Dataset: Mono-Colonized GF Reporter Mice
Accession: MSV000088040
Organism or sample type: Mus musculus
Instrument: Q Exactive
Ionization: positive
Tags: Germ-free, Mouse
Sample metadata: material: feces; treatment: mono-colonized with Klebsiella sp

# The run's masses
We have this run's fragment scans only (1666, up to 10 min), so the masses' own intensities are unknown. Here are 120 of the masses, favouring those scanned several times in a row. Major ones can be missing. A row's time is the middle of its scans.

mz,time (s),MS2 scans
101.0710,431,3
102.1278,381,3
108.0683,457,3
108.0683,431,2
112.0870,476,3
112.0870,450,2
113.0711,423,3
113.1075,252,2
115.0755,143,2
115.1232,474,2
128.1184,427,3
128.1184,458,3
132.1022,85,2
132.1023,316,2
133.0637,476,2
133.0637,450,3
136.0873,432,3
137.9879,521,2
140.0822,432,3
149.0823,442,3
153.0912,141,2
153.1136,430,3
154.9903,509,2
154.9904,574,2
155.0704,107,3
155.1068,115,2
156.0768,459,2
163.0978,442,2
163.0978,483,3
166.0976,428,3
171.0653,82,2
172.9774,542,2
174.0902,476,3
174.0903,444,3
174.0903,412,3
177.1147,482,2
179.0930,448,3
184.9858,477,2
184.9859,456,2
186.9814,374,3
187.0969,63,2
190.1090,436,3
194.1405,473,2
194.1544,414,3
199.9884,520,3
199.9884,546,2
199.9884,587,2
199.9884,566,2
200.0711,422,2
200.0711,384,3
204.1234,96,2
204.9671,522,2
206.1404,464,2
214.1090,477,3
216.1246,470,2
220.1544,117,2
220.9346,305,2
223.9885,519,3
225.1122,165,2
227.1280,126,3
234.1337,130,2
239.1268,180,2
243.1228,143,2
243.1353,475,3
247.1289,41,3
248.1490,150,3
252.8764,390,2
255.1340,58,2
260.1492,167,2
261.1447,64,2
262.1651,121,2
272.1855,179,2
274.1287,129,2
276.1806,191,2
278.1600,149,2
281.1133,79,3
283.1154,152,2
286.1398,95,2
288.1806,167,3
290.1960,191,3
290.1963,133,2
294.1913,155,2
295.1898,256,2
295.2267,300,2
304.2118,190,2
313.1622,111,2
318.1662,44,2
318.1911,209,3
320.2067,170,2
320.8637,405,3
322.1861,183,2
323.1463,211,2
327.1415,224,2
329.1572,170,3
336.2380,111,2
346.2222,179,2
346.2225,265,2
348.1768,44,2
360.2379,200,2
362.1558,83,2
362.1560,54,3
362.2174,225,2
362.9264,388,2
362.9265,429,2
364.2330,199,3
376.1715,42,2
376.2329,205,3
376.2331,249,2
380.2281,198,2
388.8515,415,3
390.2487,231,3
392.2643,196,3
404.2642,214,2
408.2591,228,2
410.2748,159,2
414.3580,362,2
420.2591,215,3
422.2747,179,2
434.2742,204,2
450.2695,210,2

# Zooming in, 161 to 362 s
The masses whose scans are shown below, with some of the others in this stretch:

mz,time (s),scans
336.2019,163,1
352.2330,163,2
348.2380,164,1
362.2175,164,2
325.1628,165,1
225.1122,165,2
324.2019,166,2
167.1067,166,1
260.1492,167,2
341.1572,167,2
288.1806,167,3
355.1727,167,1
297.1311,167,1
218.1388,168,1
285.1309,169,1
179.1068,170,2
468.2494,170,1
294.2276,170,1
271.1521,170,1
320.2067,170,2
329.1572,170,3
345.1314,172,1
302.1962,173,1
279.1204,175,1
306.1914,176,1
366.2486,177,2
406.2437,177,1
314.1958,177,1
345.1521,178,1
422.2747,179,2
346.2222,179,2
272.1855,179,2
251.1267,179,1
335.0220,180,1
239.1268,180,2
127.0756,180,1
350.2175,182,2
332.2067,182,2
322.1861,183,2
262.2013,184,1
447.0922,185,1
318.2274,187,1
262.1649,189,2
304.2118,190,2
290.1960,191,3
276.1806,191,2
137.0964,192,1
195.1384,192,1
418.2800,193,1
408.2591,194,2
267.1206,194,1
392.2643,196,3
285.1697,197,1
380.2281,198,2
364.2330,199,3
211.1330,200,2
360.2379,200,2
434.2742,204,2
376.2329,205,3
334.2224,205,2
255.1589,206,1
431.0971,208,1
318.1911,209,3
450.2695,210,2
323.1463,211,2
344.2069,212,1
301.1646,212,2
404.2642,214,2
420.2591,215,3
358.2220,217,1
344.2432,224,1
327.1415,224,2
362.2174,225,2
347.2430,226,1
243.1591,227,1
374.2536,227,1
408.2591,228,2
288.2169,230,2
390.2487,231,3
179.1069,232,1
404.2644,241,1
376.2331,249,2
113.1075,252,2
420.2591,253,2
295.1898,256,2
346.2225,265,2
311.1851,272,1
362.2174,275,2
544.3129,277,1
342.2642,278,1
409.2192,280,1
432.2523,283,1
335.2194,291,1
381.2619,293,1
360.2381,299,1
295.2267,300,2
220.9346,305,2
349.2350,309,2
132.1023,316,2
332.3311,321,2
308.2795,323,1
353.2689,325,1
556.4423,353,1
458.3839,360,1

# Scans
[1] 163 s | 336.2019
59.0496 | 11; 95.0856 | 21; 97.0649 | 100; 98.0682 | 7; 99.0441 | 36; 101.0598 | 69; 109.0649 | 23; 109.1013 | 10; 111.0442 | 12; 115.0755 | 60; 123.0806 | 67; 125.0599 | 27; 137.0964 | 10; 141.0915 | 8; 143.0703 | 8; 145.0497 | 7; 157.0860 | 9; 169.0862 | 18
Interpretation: Fragment formulas: 115.0755 C6H11O2+, 101.0598 C5H9O2+, 99.0441 C5H7O2+, 97.0649 C6H9O+. Ion C15H30NO7+, likely [M+NH4]+ of C15H26O7; structure open. (p = 0.89)

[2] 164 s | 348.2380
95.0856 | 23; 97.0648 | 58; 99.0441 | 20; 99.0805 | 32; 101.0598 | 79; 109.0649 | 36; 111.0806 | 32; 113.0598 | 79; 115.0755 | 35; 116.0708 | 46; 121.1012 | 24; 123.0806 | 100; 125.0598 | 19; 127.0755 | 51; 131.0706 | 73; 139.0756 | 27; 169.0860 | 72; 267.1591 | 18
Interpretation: Assigned ions: 131.0706 C6H11O3+, 113.0598 C6H9O2+, 101.0598 C5H9O2+. Ion formula probably C17H34NO6+. (p = 0.80)

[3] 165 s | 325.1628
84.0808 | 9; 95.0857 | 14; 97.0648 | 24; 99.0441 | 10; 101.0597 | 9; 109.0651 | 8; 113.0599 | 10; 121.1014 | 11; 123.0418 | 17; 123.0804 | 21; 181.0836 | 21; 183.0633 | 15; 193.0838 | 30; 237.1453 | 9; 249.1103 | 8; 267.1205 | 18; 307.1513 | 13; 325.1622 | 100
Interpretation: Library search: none. Formula: undetermined. Mass differences fit H2O to 307.1513. By mass alone: 121.1014 C9H13+, 113.0599 C6H9O2+, 99.0441 C5H7O2+, 97.0648 C6H9O+, 95.0857 C7H11+.

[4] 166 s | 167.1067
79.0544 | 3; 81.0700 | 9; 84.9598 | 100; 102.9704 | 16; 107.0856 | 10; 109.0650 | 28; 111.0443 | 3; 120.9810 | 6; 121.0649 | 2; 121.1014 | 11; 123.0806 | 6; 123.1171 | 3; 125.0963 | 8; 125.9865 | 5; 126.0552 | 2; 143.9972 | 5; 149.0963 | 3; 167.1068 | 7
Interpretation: Fragments: 121.1014 C9H13+, 109.0650 C7H9O+, 107.0856 C8H11+. Ion C10H15O2+, likely [M+H]+ of C10H14O2; structure open. Some main peaks are unassigned, so the spectrum may be mixed.

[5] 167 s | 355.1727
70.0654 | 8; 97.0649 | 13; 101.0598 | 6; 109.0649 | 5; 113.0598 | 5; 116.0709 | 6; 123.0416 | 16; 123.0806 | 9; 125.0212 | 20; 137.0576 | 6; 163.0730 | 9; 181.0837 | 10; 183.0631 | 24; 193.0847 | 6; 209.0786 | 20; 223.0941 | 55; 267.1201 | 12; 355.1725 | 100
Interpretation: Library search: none. Formula: undetermined. By mass alone: 116.0709 C5H10NO2+, 109.0649 C7H9O+, 101.0598 C5H9O2+, 97.0649 C6H9O+, 70.0654 C4H8N+.

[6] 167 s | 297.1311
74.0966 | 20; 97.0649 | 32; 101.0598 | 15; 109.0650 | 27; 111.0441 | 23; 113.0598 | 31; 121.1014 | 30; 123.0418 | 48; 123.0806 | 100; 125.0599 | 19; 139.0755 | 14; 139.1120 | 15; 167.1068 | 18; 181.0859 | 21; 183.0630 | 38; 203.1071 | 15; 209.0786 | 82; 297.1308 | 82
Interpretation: The ion is C13H22NaO6+. Another ion of the same compound would help confirm this. (p = 0.97)

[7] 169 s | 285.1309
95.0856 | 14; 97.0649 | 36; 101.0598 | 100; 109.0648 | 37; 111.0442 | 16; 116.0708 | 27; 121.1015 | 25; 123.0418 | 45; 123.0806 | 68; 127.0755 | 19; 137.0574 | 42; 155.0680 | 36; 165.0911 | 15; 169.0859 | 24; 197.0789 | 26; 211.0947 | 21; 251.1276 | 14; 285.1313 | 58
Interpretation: Ion formula probably C12H22NaO6+. This scan alone may not settle the call. (p = 0.68)

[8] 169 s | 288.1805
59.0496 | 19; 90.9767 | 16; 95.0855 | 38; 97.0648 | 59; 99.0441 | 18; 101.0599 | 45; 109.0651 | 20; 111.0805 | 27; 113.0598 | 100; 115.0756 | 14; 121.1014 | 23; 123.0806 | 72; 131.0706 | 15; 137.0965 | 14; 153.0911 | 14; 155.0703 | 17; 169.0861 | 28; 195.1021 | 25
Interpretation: Assigned ions: 113.0598 C6H9O2+, 101.0599 C5H9O2+, 97.0648 C6H9O+. Ion C14H26NO5+, likely [M+NH4]+ of C14H22O5; structure open. (p = 0.77)

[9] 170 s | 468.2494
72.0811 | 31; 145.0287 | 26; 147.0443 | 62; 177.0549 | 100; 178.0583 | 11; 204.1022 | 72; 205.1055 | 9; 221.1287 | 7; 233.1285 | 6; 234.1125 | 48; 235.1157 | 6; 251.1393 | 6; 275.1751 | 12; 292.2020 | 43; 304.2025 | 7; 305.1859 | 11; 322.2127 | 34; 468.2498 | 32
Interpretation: Assigned ions: 234.1125 C13H16NO3+, 204.1022 C12H14NO2+, 177.0549 C10H9O3+, 147.0443 C9H7O2+. [M+H]+ of C26H33N3O5; a weak lead is COc1cc(C=CC(=O)NCCCCNCCCNC(=O)C=Cc2ccc(O)cc2)ccc1O or something close to it. (p = 0.52).
Possible structures for C26H33N3O5 [M+H]+ (probability):
  COc1cc(C=CC(=O)NCCCCNCCCNC(=O)C=Cc2ccc(O)cc2)ccc1O 4%
  COc1cc(C=CC(=O)NCCCN(CCCCN)C(=O)C=Cc2ccc(O)cc2)ccc1O 4%
  COc1cc(C=CC(=O)NCCCNCCCCNC(=O)C=Cc2ccc(O)cc2)ccc1O 3%
  COc1cc(C=CC(=O)N(CCCCN)CCCNC(=O)C=Cc2ccc(O)cc2)ccc1O 3%
  something else 86%

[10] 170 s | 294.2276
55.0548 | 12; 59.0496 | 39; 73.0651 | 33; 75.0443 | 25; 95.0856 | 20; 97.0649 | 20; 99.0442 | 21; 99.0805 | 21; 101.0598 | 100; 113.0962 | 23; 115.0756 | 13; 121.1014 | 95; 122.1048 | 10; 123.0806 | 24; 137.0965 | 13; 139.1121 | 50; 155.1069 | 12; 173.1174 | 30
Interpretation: Assigned ions: 121.1014 C9H13+, 101.0598 C5H9O2+. Ion C14H32NO5+, likely [M+NH4]+ of C14H28O5; structure open. (p = 0.87)

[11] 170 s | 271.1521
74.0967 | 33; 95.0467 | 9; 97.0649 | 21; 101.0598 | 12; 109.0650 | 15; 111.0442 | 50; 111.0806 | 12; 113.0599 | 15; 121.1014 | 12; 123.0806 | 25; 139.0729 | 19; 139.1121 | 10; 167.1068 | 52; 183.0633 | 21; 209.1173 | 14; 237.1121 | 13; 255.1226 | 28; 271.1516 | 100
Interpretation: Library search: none. Formula: undetermined. By mass alone: 121.1014 C9H13+, 111.0442 C6H7O2+, 101.0598 C5H9O2+, 97.0649 C6H9O+, 74.0967 C4H12N+.

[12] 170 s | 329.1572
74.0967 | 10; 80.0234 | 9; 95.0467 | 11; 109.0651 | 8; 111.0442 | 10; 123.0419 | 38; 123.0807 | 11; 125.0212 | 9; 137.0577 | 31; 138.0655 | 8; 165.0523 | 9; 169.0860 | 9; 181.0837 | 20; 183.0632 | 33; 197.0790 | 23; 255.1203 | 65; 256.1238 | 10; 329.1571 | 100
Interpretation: Assigned ions: 255.1203 C11H20NaO5+, 183.0632 C7H12NaO4+, 137.0577 C6H10NaO2+, 123.0419 C5H8NaO2+. Ion C14H26NaO7+, likely [M+Na]+ of C14H26O7; structure open. (p = 0.79)

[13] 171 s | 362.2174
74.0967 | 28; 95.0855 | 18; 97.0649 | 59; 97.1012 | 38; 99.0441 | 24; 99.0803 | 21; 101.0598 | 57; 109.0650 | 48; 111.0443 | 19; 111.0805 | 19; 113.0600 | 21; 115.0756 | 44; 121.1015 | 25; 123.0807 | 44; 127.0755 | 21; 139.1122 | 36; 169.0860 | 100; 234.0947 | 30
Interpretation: Assigned ions: 169.0860 C9H13O3+, 115.0756 C6H11O2+, 109.0650 C7H9O+, 101.0598 C5H9O2+, 97.1012 C7H13+, 97.0649 C6H9O+. Ion formula probably C17H32NO7+. (p = 0.76)

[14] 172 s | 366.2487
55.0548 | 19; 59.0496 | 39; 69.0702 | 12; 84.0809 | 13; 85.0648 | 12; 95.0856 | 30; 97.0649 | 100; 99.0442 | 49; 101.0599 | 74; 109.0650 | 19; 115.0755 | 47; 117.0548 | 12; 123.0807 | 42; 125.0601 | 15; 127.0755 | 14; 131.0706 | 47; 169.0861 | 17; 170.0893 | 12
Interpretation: Assigned ions: 131.0706 C6H11O3+, 101.0599 C5H9O2+, 99.0442 C5H7O2+, 97.0649 C6H9O+. Ion C17H36NO7+, likely [M+NH4]+ of C17H32O7; structure open. (p = 0.89)

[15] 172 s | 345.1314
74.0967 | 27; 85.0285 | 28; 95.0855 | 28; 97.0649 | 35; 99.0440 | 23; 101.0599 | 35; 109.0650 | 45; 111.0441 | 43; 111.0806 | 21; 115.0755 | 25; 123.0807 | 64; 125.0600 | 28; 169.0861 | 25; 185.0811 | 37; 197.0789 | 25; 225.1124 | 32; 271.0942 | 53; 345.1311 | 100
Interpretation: Elutes with scan 12, and together they fit one molecule, C14H26O7, as [M+Na]+ there and [M+K]+ here. Without that clue: Ion formula probably C17H22NaO6+. This scan alone may not settle the call. (p = 0.75)

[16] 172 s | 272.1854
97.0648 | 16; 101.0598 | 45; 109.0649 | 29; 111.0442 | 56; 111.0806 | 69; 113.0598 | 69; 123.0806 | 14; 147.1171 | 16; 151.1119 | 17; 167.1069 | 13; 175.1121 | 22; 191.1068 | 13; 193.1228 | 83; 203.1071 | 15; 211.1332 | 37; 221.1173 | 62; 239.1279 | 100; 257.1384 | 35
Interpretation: Ion formula probably C14H26NO4+. Another ion of the same compound would help confirm this. (p = 0.74)

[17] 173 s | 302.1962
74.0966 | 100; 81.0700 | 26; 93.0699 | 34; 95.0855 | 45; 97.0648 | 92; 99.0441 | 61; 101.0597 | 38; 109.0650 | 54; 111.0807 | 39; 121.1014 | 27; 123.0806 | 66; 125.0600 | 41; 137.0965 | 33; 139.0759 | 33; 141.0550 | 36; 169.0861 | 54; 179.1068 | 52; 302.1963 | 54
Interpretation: The ion is C15H28NO5+. This scan alone may not settle the call. (p = 0.93)

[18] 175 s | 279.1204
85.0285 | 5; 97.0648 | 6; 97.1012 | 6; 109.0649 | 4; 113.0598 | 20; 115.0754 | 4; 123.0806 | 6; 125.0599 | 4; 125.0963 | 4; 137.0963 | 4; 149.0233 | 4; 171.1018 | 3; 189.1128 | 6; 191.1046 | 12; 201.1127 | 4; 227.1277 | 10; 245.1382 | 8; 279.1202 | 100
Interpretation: Fragments: 227.1277 C12H19O4+, 191.1046 C10H16NaO2+, 189.1128 C9H17O4+, 113.0598 C6H9O2+. Ion formula probably C13H20NaO5+. (p = 0.58)

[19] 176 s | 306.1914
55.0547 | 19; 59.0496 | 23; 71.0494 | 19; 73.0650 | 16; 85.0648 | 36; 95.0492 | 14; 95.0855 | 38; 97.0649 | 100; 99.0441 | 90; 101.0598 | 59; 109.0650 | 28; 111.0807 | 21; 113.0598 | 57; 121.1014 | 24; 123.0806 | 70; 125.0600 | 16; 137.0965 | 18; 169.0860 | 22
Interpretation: Peaks explained: 113.0598 C6H9O2+, 101.0598 C5H9O2+, 99.0441 C5H7O2+, 97.0649 C6H9O+. Ion C14H28NO6+, likely [M+NH4]+ of C14H24O6; structure open. (p = 0.81)

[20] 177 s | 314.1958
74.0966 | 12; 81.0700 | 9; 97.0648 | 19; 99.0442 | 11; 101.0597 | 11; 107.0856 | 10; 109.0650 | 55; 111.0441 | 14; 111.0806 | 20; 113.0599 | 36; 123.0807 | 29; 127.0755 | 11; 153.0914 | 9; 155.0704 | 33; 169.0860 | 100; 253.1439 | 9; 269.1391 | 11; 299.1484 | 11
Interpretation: Fragments: 169.0860 C9H13O3+, 113.0599 C6H9O2+, 109.0650 C7H9O+. Ion C16H28NO5+, likely [M+NH4]+ of C16H24O5; structure open. (p = 0.87)

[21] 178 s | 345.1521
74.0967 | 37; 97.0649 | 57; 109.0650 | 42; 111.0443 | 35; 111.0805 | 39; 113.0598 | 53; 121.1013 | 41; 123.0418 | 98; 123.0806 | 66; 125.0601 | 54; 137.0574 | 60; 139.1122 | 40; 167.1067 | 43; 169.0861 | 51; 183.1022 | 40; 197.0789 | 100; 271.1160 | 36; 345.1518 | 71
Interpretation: Fragments: 197.0789 C8H14NaO4+, 137.0574 C6H10NaO2+, 125.0601 C7H9O2+, 123.0418 C5H8NaO2+, 113.0598 C6H9O2+, 97.0649 C6H9O+. Ion formula probably C14H26NaO8+. (p = 0.65)

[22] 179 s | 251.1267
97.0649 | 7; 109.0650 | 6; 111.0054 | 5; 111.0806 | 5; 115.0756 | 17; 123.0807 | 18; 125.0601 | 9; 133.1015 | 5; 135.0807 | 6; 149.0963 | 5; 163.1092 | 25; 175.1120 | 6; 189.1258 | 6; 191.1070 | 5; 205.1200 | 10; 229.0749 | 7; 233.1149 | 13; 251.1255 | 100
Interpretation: Peaks explained: 233.1149 C12H18NaO3+, 205.1200 C11H18NaO2+, 163.1092 C9H16NaO+, 125.0601 C7H9O2+, 115.0756 C6H11O2+, 97.0649 C6H9O+. The ion is C12H20NaO4+. (p = 0.94)

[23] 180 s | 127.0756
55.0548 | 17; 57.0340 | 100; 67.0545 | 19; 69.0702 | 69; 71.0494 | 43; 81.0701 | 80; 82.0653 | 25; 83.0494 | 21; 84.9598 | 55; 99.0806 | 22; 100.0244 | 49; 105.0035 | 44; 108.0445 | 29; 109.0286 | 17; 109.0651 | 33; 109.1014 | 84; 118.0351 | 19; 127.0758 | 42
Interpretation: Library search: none. Formula: undetermined. Mass differences fit H2O to 109.0651, CO to 99.0806, CH2O2 to 81.0701, C2H4O2 to 67.0545. By mass alone: 109.0651 C7H9O+, 81.0701 C6H9+, 71.0494 C4H7O+, 69.0702 C5H9+, 57.0340 C3H5O+.

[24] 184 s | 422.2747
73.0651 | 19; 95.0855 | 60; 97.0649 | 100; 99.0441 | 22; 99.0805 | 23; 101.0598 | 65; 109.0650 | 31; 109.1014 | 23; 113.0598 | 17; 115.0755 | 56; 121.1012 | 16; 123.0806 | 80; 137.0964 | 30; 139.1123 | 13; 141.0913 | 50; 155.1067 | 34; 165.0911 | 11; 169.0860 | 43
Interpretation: Fragments: 115.0755 C6H11O2+, 101.0598 C5H9O2+, 97.0649 C6H9O+, 95.0855 C7H11+. Ion C20H40NO8+, likely [M+NH4]+ of C20H36O8; structure open. (p = 0.76)

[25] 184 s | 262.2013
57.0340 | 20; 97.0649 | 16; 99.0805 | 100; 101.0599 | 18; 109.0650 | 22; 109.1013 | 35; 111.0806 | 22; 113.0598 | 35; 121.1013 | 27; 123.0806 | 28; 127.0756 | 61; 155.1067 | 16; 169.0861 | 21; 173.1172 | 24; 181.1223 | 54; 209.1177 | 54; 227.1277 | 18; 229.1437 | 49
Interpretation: Fragment formulas: 181.1223 C11H17O2+, 127.0756 C7H11O2+, 121.1013 C9H13+, 113.0598 C6H9O2+, 109.1013 C8H13+, 99.0805 C6H11O+. Ion C13H28NO4+, likely [M+NH4]+ of C13H24O4; structure open. (p = 0.88)

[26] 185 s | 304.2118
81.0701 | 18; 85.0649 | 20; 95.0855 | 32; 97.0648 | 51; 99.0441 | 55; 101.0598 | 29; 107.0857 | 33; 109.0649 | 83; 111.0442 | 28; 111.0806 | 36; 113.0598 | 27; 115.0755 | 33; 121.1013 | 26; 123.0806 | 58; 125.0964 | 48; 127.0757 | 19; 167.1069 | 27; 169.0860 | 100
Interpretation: Ion formula probably C15H30NO5+. Another ion of the same compound would help confirm this. (p = 0.76)

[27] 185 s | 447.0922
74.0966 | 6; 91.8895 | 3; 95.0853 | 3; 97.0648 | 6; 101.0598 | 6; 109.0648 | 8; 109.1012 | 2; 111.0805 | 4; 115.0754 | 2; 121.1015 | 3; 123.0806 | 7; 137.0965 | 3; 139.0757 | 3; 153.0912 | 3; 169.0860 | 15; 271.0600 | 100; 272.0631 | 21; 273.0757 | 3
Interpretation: Peaks explained: 271.0600 C15H11O5+, 169.0860 C9H13O3+, 109.0648 C7H9O+, 101.0598 C5H9O2+, 97.0648 C6H9O+. Ion C21H19O11+, likely [M+H]+ of C21H18O11; structure open. (p = 0.96). Class: Flavonoids.
Possible structures for C21H18O11 [M+H]+ (probability):
  apigenin-7-O-glucuronide, O=C(O)C1OC(Oc2cc(O)c3c(=O)cc(-c4ccc(O)cc4)oc3c2)C(O)C(O)C1O 7%
  O=C(O)C1OC(Oc2ccc(-c3cc(=O)c4c(O)cc(O)cc4o3)cc2)C(O)C(O)C1O 3%
  something else 90%

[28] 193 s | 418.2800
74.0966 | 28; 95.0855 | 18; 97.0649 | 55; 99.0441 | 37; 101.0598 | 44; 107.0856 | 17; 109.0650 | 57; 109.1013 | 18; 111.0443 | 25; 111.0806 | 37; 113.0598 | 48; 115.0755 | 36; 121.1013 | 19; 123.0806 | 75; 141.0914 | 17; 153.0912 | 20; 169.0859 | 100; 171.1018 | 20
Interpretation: Fragments: 169.0859 C9H13O3+, 113.0598 C6H9O2+, 109.0650 C7H9O+, 101.0598 C5H9O2+, 99.0441 C5H7O2+, 97.0649 C6H9O+. The ion is C21H40NO7+. (p = 0.94)

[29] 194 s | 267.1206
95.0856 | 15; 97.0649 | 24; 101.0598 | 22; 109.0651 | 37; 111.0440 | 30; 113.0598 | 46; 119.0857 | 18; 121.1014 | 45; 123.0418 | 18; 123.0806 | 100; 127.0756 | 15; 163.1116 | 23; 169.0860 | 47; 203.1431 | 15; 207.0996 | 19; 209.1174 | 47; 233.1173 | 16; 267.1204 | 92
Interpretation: The ion is C12H20NaO5+. Another ion of the same compound would help confirm this. (p = 0.94)

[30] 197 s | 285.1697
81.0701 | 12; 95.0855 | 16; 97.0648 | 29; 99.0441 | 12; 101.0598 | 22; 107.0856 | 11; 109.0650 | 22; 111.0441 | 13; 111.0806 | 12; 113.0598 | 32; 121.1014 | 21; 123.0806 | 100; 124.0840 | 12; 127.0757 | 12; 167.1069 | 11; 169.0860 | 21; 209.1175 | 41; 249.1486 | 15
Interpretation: Peaks explained: 209.1175 C12H17O3+, 113.0598 C6H9O2+, 101.0598 C5H9O2+, 97.0648 C6H9O+. The ion is C15H25O5+. (p = 1.00)

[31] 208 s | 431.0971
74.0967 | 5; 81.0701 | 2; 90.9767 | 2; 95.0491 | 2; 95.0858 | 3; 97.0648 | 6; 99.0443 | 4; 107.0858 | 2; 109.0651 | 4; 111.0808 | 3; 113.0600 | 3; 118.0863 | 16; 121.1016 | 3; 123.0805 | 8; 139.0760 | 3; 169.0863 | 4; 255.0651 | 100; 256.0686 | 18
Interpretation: Peaks explained: 255.0651 C15H11O4+, 97.0648 C6H9O+. Ion C21H19O10+, likely [M+H]+ of C21H18O10; structure open. (p = 0.94)

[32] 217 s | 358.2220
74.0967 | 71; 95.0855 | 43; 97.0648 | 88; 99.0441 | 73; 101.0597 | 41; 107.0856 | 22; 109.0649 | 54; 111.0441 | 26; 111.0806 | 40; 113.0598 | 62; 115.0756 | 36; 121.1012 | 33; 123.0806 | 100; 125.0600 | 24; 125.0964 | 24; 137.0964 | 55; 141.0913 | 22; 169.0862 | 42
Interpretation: Peaks explained: 99.0441 C5H7O2+, 97.0648 C6H9O+. Ion formula probably C18H32NO6+. (p = 0.89)

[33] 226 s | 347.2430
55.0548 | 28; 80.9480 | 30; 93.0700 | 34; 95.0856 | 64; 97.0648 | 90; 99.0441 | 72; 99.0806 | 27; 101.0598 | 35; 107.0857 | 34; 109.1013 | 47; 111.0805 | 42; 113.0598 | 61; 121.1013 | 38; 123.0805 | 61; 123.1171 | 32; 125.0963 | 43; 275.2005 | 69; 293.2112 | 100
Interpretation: Assigned product ions: 293.2112 C18H29O3+, 275.2005 C18H27O2+, 113.0598 C6H9O2+, 99.0441 C5H7O2+, 97.0648 C6H9O+, 95.0856 C7H11+. Ion C18H35O6+, likely [M+H]+ of C18H34O6; structure open. (p = 0.96)

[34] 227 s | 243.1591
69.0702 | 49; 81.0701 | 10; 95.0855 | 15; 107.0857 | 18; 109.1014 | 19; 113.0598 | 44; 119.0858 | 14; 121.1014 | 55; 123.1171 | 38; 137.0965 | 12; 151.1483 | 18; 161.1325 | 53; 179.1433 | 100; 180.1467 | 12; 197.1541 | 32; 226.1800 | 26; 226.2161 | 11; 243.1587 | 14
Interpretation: The ion is C13H23O4+. (p = 1.00)

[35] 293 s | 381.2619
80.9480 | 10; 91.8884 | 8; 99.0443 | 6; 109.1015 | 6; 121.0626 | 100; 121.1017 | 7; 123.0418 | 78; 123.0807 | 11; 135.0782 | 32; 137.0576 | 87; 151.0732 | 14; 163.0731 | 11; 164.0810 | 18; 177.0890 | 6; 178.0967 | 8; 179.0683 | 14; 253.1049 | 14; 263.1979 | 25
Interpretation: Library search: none. Formula: undetermined. By mass alone: 121.1017 C9H13+, 109.1015 C8H13+, 99.0443 C5H7O2+.

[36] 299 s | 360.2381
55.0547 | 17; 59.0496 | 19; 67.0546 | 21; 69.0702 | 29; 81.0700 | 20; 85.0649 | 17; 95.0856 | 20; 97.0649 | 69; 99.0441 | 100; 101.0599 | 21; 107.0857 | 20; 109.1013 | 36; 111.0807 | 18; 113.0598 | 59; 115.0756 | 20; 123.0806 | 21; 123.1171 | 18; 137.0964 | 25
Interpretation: Fragments: 137.0964 C9H13O+, 113.0598 C6H9O2+, 109.1013 C8H13+, 99.0441 C5H7O2+, 97.0649 C6H9O+, 69.0702 C5H9+. Ion C18H34NO6+, likely [M+NH4]+ of C18H30O6; structure open. (p = 0.90)

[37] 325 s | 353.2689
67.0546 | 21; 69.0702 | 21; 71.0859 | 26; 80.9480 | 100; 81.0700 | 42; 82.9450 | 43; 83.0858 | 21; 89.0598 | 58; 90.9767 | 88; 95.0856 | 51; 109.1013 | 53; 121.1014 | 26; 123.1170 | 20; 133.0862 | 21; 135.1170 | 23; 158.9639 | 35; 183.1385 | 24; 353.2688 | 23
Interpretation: Fragment formulas: 109.1013 C8H13+, 95.0856 C7H11+, 81.0700 C6H9+. Ion formula probably C21H37O4+. (p = 0.55)

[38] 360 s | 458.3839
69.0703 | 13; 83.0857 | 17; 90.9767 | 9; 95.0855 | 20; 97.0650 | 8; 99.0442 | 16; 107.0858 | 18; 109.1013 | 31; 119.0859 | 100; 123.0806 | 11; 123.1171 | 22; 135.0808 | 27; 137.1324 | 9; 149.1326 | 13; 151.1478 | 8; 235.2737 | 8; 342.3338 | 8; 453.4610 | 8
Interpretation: Ion formula probably C26H52NO5+. Another ion of the same compound would help confirm this. (p = 0.59)

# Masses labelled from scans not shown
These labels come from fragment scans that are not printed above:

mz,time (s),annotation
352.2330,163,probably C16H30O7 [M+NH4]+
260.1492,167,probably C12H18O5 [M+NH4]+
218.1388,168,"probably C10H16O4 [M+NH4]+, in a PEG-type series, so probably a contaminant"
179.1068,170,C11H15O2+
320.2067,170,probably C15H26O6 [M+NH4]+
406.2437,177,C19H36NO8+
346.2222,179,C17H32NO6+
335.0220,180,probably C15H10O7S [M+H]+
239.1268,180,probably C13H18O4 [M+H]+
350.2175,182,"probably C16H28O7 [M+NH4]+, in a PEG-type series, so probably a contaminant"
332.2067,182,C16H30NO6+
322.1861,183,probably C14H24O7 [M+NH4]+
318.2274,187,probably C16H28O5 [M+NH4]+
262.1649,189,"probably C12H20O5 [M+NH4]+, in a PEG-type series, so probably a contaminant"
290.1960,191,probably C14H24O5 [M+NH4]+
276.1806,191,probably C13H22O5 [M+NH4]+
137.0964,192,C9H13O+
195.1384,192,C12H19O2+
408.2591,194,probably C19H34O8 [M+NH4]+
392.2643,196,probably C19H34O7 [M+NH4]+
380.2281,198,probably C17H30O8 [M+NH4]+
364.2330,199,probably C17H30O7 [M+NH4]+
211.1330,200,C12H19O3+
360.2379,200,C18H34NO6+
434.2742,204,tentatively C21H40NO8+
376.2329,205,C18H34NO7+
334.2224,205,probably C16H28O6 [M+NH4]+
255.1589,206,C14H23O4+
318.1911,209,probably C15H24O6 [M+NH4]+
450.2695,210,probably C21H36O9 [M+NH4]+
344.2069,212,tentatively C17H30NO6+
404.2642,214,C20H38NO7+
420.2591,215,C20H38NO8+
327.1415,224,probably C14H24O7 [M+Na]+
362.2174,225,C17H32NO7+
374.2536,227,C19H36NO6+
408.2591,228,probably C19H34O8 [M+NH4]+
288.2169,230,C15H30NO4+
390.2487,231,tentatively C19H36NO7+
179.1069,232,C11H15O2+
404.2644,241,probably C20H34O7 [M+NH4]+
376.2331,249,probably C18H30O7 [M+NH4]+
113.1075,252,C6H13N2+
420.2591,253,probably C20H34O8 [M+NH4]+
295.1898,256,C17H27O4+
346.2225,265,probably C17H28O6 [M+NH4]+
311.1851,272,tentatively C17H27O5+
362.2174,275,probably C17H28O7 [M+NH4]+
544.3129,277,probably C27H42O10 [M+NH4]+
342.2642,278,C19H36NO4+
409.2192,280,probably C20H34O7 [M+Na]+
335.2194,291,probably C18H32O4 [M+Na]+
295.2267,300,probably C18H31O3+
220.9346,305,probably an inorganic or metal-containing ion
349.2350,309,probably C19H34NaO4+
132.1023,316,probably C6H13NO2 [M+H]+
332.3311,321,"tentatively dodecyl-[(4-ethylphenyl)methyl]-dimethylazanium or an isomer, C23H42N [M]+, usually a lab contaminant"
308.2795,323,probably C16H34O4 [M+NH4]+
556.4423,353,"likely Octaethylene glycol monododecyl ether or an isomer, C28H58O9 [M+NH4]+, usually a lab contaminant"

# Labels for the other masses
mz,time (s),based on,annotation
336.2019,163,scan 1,probably C15H26O7 [M+NH4]+
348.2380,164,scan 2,tentatively C17H34NO6+
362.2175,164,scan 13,tentatively C17H32NO7+
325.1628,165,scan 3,unknown
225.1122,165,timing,probably [M+H-H2O]+ of the molecule that gives 260.1492 (C12H18O5)
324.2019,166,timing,probably [M+NH4]+ of the molecule that gives 329.1572 (C14H26O7)
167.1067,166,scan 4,probably C10H14O2 [M+H]+ (the spectrum may be mixed)
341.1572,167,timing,probably [M+Na]+ of the molecule that gives 336.2019 (C15H26O7)
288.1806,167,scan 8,probably C14H22O5 [M+NH4]+
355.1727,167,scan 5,unknown
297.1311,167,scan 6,probably C13H22NaO6+
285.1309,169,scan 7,tentatively C12H22NaO6+
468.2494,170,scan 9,"tentatively COc1cc(C=CC(=O)NCCCCNCCCNC(=O)C=Cc2ccc(O)cc2)ccc1O or an isomer, C26H33N3O5 [M+H]+"
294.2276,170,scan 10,probably C14H28O5 [M+NH4]+
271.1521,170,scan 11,unknown
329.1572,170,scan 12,probably C14H26O7 [M+Na]+
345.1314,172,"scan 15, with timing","tentatively C17H22NaO6+, though it may just be [M+K]+ of the molecule that gives 329.1572 (C14H26O7)"
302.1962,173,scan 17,probably C15H28NO5+
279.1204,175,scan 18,tentatively C13H20NaO5+
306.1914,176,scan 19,"probably C14H24O6 [M+NH4]+, in a PEG-type series, so probably a contaminant"
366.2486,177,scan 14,probably C17H32O7 [M+NH4]+
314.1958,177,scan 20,probably C16H24O5 [M+NH4]+
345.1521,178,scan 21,tentatively C14H26NaO8+
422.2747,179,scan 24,probably C20H36O8 [M+NH4]+
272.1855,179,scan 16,tentatively C14H26NO4+
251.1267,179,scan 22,C12H20NaO4+
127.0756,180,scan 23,unknown
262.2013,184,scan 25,probably C13H24O4 [M+NH4]+
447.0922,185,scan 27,probably C21H18O11 [M+H]+
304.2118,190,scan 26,tentatively C15H30NO5+
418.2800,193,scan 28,C21H40NO7+
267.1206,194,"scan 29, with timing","probably [M+Na]+ of the molecule that gives 262.1649 (C12H20O5), in a PEG-type series, so probably a contaminant"
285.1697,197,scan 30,C15H25O5+
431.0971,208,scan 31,probably C21H18O10 [M+H]+
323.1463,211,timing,probably [M+Na]+ of the molecule that gives 318.1911 (C15H24O6)
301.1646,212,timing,probably [M+H]+ of the molecule that gives 318.1911 (C15H24O6)
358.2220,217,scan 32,tentatively C18H32NO6+
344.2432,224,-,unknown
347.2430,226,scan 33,probably C18H34O6 [M+H]+
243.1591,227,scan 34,C13H23O4+
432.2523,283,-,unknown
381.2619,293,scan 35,unknown
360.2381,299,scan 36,probably C18H30O6 [M+NH4]+
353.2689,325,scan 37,tentatively C21H37O4+
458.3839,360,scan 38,tentatively C26H52NO5+

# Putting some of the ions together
- At 163 s, 2 masses probably come from one molecule, C15H26O7: 336.2019 [M+NH4]+ and 341.1572 [M+Na]+.
- At 167 s, 2 masses probably come from one molecule, C12H18O5: 260.1492 [M+NH4]+ and 225.1122 [M+H-H2O]+.
- At 170 s, 2 masses probably come from one molecule, C14H26O7: 329.1572 [M+Na]+ and 324.2019 [M+NH4]+.
- At 189 s, 2 masses probably come from one molecule, C12H20O5, in a PEG-type series, so probably a contaminant: 262.1649 [M+NH4]+ and 267.1206 [M+Na]+.
- At 209 s, 3 masses probably come from one molecule, C15H24O6: 318.1911 [M+NH4]+, 301.1646 [M+H]+ and 323.1463 [M+Na]+.